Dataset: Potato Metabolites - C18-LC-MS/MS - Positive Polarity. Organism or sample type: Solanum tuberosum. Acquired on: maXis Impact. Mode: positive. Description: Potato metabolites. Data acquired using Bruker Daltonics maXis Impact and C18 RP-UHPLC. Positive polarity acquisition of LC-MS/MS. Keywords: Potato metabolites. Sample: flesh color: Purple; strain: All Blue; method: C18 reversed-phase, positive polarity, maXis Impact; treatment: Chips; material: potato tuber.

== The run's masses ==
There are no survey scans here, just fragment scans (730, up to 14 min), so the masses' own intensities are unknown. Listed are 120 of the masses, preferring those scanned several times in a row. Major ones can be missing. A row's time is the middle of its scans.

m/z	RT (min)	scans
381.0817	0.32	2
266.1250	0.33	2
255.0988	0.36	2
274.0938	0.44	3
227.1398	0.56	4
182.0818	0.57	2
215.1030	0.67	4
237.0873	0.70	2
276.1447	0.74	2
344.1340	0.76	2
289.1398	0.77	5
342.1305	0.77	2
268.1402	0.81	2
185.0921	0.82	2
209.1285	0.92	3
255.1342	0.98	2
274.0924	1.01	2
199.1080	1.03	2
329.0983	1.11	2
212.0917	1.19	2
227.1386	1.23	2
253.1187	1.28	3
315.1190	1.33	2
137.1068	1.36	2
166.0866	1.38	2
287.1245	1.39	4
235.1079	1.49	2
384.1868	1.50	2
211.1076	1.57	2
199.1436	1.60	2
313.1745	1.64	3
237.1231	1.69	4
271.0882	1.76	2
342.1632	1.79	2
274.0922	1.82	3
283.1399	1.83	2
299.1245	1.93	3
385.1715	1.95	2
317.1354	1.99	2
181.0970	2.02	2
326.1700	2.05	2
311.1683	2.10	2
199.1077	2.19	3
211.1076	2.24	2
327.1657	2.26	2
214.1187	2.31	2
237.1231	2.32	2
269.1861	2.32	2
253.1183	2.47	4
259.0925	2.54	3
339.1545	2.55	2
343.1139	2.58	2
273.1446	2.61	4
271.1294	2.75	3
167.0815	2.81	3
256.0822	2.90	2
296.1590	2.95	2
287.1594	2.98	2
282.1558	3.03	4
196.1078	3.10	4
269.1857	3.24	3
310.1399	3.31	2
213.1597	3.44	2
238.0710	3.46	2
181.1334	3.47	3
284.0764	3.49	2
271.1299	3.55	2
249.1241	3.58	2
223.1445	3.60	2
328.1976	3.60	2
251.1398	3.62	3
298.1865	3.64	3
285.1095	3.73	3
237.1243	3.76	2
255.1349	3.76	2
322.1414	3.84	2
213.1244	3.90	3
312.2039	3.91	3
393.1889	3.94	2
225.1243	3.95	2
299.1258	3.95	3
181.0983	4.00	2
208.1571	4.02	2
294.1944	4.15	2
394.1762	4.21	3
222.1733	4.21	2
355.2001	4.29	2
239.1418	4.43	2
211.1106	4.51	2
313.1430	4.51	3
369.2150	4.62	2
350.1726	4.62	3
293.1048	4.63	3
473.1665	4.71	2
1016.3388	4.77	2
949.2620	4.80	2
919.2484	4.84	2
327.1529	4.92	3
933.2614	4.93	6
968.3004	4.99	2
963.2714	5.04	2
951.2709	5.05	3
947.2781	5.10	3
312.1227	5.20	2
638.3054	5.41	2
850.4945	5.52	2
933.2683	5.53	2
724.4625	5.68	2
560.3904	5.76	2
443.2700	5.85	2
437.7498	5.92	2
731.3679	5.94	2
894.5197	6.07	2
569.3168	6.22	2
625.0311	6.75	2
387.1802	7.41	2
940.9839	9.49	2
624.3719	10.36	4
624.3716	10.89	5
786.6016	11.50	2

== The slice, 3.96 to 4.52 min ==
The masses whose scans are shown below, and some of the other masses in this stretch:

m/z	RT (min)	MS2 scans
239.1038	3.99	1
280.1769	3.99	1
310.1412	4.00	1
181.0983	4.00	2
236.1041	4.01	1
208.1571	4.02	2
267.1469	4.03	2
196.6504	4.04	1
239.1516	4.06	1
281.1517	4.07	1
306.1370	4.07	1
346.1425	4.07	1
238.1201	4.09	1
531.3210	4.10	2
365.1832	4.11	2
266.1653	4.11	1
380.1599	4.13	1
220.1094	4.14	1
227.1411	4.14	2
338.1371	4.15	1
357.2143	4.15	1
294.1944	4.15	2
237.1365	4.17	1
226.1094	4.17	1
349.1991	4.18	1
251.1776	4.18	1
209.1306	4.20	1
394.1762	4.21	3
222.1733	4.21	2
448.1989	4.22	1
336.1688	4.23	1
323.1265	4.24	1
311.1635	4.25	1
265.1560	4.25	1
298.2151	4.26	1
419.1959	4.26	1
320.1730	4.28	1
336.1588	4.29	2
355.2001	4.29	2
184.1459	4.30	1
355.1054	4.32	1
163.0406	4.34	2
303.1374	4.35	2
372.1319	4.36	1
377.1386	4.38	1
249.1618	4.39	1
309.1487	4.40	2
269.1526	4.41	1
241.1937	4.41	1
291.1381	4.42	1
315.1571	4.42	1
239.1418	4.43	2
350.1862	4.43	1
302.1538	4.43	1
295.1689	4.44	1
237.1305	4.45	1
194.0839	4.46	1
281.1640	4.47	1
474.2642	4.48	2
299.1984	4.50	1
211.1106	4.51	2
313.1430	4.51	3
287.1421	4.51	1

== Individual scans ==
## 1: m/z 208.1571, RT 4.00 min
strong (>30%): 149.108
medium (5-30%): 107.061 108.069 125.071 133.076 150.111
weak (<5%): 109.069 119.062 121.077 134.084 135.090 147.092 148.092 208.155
Likely formula C10H17N5 ([M+H]+, ion C10H18N5+).
Assigned peaks: 107.061 C6H7N2+; 108.069 C6H8N2+•; 133.076 C8H9N2+; 149.108 C9H13N2+; 208.155 C10H18N5+ precursor

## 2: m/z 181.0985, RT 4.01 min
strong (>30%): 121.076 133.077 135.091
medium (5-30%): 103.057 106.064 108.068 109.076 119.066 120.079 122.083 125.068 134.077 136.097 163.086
Tentative composition C9H13N2O2+.
Assigned peaks: 108.068 C6H8N2+•; 109.076 C6H9N2+; 121.076 C7H9N2+; 122.083 C7H10N2+•; 133.077 C8H9N2+; 135.091 C8H11N2+; 163.086 C9H11N2O+

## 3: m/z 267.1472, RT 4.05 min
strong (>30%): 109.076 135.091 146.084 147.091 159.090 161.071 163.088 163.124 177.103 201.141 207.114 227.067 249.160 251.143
Tentative composition C12H19N4O3+. This scan alone may not settle the call.

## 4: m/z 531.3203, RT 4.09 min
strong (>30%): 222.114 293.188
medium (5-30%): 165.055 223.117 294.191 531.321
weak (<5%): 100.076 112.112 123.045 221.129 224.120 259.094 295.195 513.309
Likely Kukoamine A, O=C(CCc1ccc(O)c(O)c1)NCCCNCCCCNCCCNC(=O)CCc1ccc(O)c(O)c1 (C28H42N4O6, [M+H]+). Likely class: Phenols.
Assigned peaks: 123.045 C7H7O2+; 165.055 C9H9O3+; 222.114 C12H16NO3+; 531.321 C28H43N4O6+ precursor
Possible structures for C28H42N4O6 [M+H]+ (probability): Kukoamine A, O=C(CCc1ccc(O)c(O)c1)NCCCNCCCCNCCCNC(=O)CCc1ccc(O)c(O)c1, p=80%; Kukoamine B, NCCCN(CCCCNCCCNC(=O)CCc1ccc(O)c(O)c1)C(=O)CCc1ccc(O)c(O)c1, p=14%; something else, p=6%

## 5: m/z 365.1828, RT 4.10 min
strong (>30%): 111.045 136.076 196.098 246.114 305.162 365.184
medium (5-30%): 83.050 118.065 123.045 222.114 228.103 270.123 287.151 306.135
Tentative composition C17H25N4O5+.
Assigned peaks: 83.050 C5H7O+; 111.045 C6H7O2+; 118.065 C8H8N+; 123.045 C7H7O2+; 136.076 C8H10NO+; 196.098 C10H14NO3+; 222.114 C12H16NO3+; 228.103 C14H14NO2+; 270.123 C15H16N3O2+; 287.151 C15H19N4O2+; 306.135 C16H20NO5+; 365.184 C17H25N4O5+ precursor

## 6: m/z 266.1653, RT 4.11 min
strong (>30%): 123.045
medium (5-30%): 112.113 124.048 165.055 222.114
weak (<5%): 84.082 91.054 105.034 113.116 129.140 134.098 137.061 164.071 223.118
Low-mass fragments fit 112.113 C7H14N+. Formula: undetermined. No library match.

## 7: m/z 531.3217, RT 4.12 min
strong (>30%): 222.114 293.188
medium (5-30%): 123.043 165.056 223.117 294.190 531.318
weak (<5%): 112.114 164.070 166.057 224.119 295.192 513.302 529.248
Likely Kukoamine A, O=C(CCc1ccc(O)c(O)c1)NCCCNCCCCNCCCNC(=O)CCc1ccc(O)c(O)c1 (C28H42N4O6, [M+H]+). Likely class: Phenols.
Assigned peaks: 123.043 C7H7O2+; 165.056 C9H9O3+; 222.114 C15H14N2+•; 531.318 C28H43N4O6+ precursor
Possible structures for C28H42N4O6 [M+H]+ (probability): Kukoamine A, O=C(CCc1ccc(O)c(O)c1)NCCCNCCCCNCCCNC(=O)CCc1ccc(O)c(O)c1, p=78%; Kukoamine B, NCCCN(CCCCNCCCNC(=O)CCc1ccc(O)c(O)c1)C(=O)CCc1ccc(O)c(O)c1, p=14%; something else, p=8%

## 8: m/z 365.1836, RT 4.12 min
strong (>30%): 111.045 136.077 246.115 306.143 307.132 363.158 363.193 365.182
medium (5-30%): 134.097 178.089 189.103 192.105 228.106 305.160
Low-mass fragments fit 136.077 C8H10NO+, 134.097 C9H12N+. Commonly read as 136.077 (tyrosine immonium), though other structures fit. Formula: undetermined. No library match.

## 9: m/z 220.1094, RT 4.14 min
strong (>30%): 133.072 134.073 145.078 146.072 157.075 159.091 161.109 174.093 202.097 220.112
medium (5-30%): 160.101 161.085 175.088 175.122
Tentative composition C11H14N3O2+. This scan alone may not settle the call.

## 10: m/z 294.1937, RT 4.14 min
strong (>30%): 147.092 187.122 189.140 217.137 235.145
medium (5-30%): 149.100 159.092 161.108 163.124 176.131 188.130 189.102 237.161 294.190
Likely formula C14H23N5O2 ([M+H]+, ion C14H24N5O2+). This scan alone may not settle the call.
Assigned peaks: 147.092 C9H11N2+; 159.092 C10H11N2+; 161.108 C10H13N2+; 163.124 C10H15N2+; 176.131 C11H16N2+•; 187.122 C12H15N2+; 188.130 C12H16N2+•; 189.102 C11H13N2O+; 235.145 C13H19N2O2+; 237.161 C13H21N2O2+; 294.190 C14H24N5O2+ precursor

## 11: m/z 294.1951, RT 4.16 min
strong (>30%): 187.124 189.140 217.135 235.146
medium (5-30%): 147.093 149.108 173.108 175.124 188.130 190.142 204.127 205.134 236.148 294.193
Formula: undetermined. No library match.

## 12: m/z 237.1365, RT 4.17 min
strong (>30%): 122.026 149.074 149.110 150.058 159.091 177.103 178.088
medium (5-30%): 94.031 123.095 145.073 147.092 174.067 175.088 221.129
Tentative composition C11H17N4O2+. The call may need more than this one scan.

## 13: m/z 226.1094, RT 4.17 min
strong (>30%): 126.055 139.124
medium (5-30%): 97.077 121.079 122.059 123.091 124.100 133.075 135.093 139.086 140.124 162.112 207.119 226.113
Formula: undetermined. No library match.

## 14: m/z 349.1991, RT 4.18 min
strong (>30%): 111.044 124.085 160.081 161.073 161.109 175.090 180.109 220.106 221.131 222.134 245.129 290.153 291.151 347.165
Formula: undetermined. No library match.

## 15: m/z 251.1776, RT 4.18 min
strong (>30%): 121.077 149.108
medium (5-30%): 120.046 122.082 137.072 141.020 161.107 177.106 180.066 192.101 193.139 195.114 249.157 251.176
Losses from the precursor: C4H8 to 195.114. Tentative formulas, best first: C12H28O3P+ 0.12. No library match.

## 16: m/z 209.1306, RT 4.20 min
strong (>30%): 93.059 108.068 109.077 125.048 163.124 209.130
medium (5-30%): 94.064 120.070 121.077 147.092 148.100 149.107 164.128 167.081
Ion formula C11H17N2O2+; adduct and structure open. Likely class: Carboxylic acids and derivatives.
Assigned peaks: 108.068 C6H8N2+•; 109.077 C6H9N2+; 121.077 C7H9N2+; 125.048 C6H7NO2+•; 147.092 C9H11N2+; 148.100 C9H12N2+•; 149.107 C9H13N2+; 167.081 C8H11N2O2+; 209.130 C11H17N2O2+ precursor

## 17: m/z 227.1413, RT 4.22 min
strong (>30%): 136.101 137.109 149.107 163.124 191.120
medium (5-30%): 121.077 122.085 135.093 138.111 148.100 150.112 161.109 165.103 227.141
Losses from the precursor: 2 H2O to 191.120, CH2O2 + H2O to 163.124. Formula: undetermined. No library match.

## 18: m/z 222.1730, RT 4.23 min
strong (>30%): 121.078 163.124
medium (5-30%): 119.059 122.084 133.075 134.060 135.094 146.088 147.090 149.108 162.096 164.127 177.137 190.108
Tentative composition C11H20N5+. This scan alone may not settle the call.

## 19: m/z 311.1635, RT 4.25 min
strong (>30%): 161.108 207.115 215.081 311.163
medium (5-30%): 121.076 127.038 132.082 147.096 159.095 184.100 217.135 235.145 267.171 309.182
Tentative composition C20H23O3+. This scan alone may not settle the call. Much of the strong signal is not assigned to this ion.

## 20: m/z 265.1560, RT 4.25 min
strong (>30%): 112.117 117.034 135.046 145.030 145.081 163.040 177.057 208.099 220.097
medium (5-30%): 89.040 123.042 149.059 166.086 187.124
Tentative composition C14H21N2O3+. This scan alone may not settle the call.

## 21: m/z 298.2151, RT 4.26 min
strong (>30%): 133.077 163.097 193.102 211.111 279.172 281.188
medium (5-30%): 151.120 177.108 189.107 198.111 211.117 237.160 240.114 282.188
Losses from the precursor: NH3 to 281.188. Formula: undetermined. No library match.

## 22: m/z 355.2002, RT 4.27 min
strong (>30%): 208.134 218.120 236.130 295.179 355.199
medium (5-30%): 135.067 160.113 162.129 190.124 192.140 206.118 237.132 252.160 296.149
Tentative composition C21H27N2O3+.
Assigned peaks: 135.067 C8H9NO+•; 160.113 C11H14N+; 162.129 C11H16N+; 190.124 C12H16NO+; 206.118 C12H16NO2+; 208.134 C12H18NO2+; 236.130 C16H16N2+•; 252.160 C14H22NO3+; 295.179 C19H23N2O+; 355.199 C21H27N2O3+ precursor

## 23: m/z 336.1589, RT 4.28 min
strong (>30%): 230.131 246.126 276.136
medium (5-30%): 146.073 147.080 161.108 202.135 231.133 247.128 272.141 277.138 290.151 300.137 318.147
Losses from the precursor: H2O to 318.147, 2 H2O to 300.137, C2H4O2 to 276.136. Tentative formulas, best first: C13H26N3O5S+ 0.27. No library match.

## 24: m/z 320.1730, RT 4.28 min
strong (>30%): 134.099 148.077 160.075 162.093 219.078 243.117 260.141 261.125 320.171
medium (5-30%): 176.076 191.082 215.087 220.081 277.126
Likely formula C15H21N5O3 ([M+H]+, ion C15H22N5O3+).
Assigned peaks: 148.077 C9H10NO+; 160.075 C10H10NO+; 191.082 C10H11N2O2+; 219.078 C14H9N3+•; 260.141 C14H18N3O2+; 261.125 C14H17N2O3+; 320.171 C15H22N5O3+ precursor
Possible structures for C15H21N5O3 [M+H]+ (probability): N=C(N)NCCCC1NC(=O)C(Cc2ccc(O)cc2)NC1=O, p=37%; something else, p=63%

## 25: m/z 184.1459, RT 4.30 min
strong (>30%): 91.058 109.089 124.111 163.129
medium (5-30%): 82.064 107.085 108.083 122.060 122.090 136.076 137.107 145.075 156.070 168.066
Low-mass fragments fit 107.085 C8H11+. Formula: undetermined. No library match.

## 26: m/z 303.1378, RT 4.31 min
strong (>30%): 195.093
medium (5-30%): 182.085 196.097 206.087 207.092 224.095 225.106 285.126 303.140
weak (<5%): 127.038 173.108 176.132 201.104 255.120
Losses from the precursor: H2O to 285.126. Tentative formulas, best first: C13H23N2O4S+ 0.49. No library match.

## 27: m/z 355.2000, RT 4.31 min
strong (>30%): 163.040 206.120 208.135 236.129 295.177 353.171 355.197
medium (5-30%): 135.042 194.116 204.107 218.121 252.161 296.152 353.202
Losses from the precursor: C2H4O2 to 295.177. Formula: undetermined. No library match.

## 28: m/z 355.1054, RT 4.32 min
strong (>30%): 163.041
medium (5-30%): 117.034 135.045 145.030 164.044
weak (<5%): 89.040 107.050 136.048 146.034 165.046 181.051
Tentative composition C16H19O9+. This scan alone may not settle the call. Much of the strong signal is not assigned to this ion.

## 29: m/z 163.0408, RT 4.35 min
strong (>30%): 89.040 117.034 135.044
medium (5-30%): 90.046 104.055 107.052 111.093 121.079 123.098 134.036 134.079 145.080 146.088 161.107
Losses from the precursor: C2H2O3 to 89.040. Formula: undetermined. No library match.

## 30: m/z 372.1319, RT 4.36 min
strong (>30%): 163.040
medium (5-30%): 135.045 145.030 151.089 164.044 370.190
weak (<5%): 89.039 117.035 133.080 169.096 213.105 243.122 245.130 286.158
Likely formula C16H18O9 ([M+NH4]+, ion C16H22NO9+). Likely class: Cinnamic acids and derivatives. This scan alone may not settle the call.
Assigned peaks: 135.045 C8H7O2+; 163.040 C9H7O3+

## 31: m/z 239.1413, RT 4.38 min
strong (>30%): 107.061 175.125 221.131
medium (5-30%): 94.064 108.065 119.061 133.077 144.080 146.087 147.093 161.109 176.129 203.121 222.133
Losses from the precursor: H2O to 221.131, CH2O2 + H2O to 175.125. Tentative formulas, best first: C10H24O4P+ 0.69. Top candidate: [M+H]+ of C10H23O4P. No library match.

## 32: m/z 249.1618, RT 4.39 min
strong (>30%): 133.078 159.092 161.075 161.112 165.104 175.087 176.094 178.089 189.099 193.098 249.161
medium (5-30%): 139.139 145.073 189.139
Formula: undetermined. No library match.

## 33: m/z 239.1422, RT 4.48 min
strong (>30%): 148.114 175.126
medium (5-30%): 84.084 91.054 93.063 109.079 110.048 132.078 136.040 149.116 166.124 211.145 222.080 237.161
Losses from the precursor: CH2O2 + H2O to 175.126. Low-mass fragments fit 91.054 C7H7+. Formula: undetermined. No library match.

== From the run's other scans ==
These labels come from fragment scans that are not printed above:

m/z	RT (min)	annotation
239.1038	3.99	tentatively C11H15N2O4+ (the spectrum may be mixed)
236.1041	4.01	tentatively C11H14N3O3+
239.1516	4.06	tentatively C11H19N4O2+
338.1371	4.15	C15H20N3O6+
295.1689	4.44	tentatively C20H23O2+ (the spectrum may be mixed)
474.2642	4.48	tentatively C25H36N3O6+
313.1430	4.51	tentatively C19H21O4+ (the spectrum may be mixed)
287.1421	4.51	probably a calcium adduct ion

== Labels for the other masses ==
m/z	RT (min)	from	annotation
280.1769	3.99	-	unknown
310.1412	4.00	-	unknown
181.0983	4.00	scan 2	tentatively C9H13N2O2+
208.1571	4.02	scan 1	probably C10H17N5 [M+H]+
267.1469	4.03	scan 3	tentatively C12H19N4O3+
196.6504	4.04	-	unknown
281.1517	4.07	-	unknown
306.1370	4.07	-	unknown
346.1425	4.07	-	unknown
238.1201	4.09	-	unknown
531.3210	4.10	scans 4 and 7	likely Kukoamine A, C28H42N4O6 [M+H]+
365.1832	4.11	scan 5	tentatively C17H25N4O5+
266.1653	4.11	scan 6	unknown
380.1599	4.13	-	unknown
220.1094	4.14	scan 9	tentatively C11H14N3O2+
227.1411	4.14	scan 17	unknown
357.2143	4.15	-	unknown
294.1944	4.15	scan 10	probably C14H23N5O2 [M+H]+
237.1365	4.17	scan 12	tentatively C11H17N4O2+
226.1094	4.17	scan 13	unknown
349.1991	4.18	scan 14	unknown
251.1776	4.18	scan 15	unknown
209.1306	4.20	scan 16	C11H17N2O2+
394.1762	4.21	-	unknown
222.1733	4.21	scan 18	tentatively C11H20N5+
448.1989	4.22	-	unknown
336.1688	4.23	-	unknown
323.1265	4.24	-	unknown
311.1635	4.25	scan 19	tentatively C20H23O3+ (the spectrum may be mixed)
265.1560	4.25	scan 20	tentatively C14H21N2O3+
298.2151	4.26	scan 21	unknown
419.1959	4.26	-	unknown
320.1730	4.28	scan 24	probably C15H21N5O3 [M+H]+
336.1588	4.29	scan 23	unknown
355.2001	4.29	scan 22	tentatively C21H27N2O3+
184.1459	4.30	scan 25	unknown
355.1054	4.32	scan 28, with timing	probably [M+H]+ of the molecule that gives 372.1319 (C16H18O9)
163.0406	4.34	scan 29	unknown
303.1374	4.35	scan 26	unknown
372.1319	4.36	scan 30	probably C16H18O9 [M+NH4]+
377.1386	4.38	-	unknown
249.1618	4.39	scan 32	unknown
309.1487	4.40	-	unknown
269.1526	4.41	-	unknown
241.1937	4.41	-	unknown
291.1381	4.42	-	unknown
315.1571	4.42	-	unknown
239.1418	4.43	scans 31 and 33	unknown
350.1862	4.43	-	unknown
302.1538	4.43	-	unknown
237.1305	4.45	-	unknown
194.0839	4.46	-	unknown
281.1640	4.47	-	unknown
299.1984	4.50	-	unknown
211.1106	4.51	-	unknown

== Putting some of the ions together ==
- At 4.36 min, 2 masses probably come from one molecule, C16H18O9: 372.1319 [M+NH4]+ and 355.1054 [M+H]+.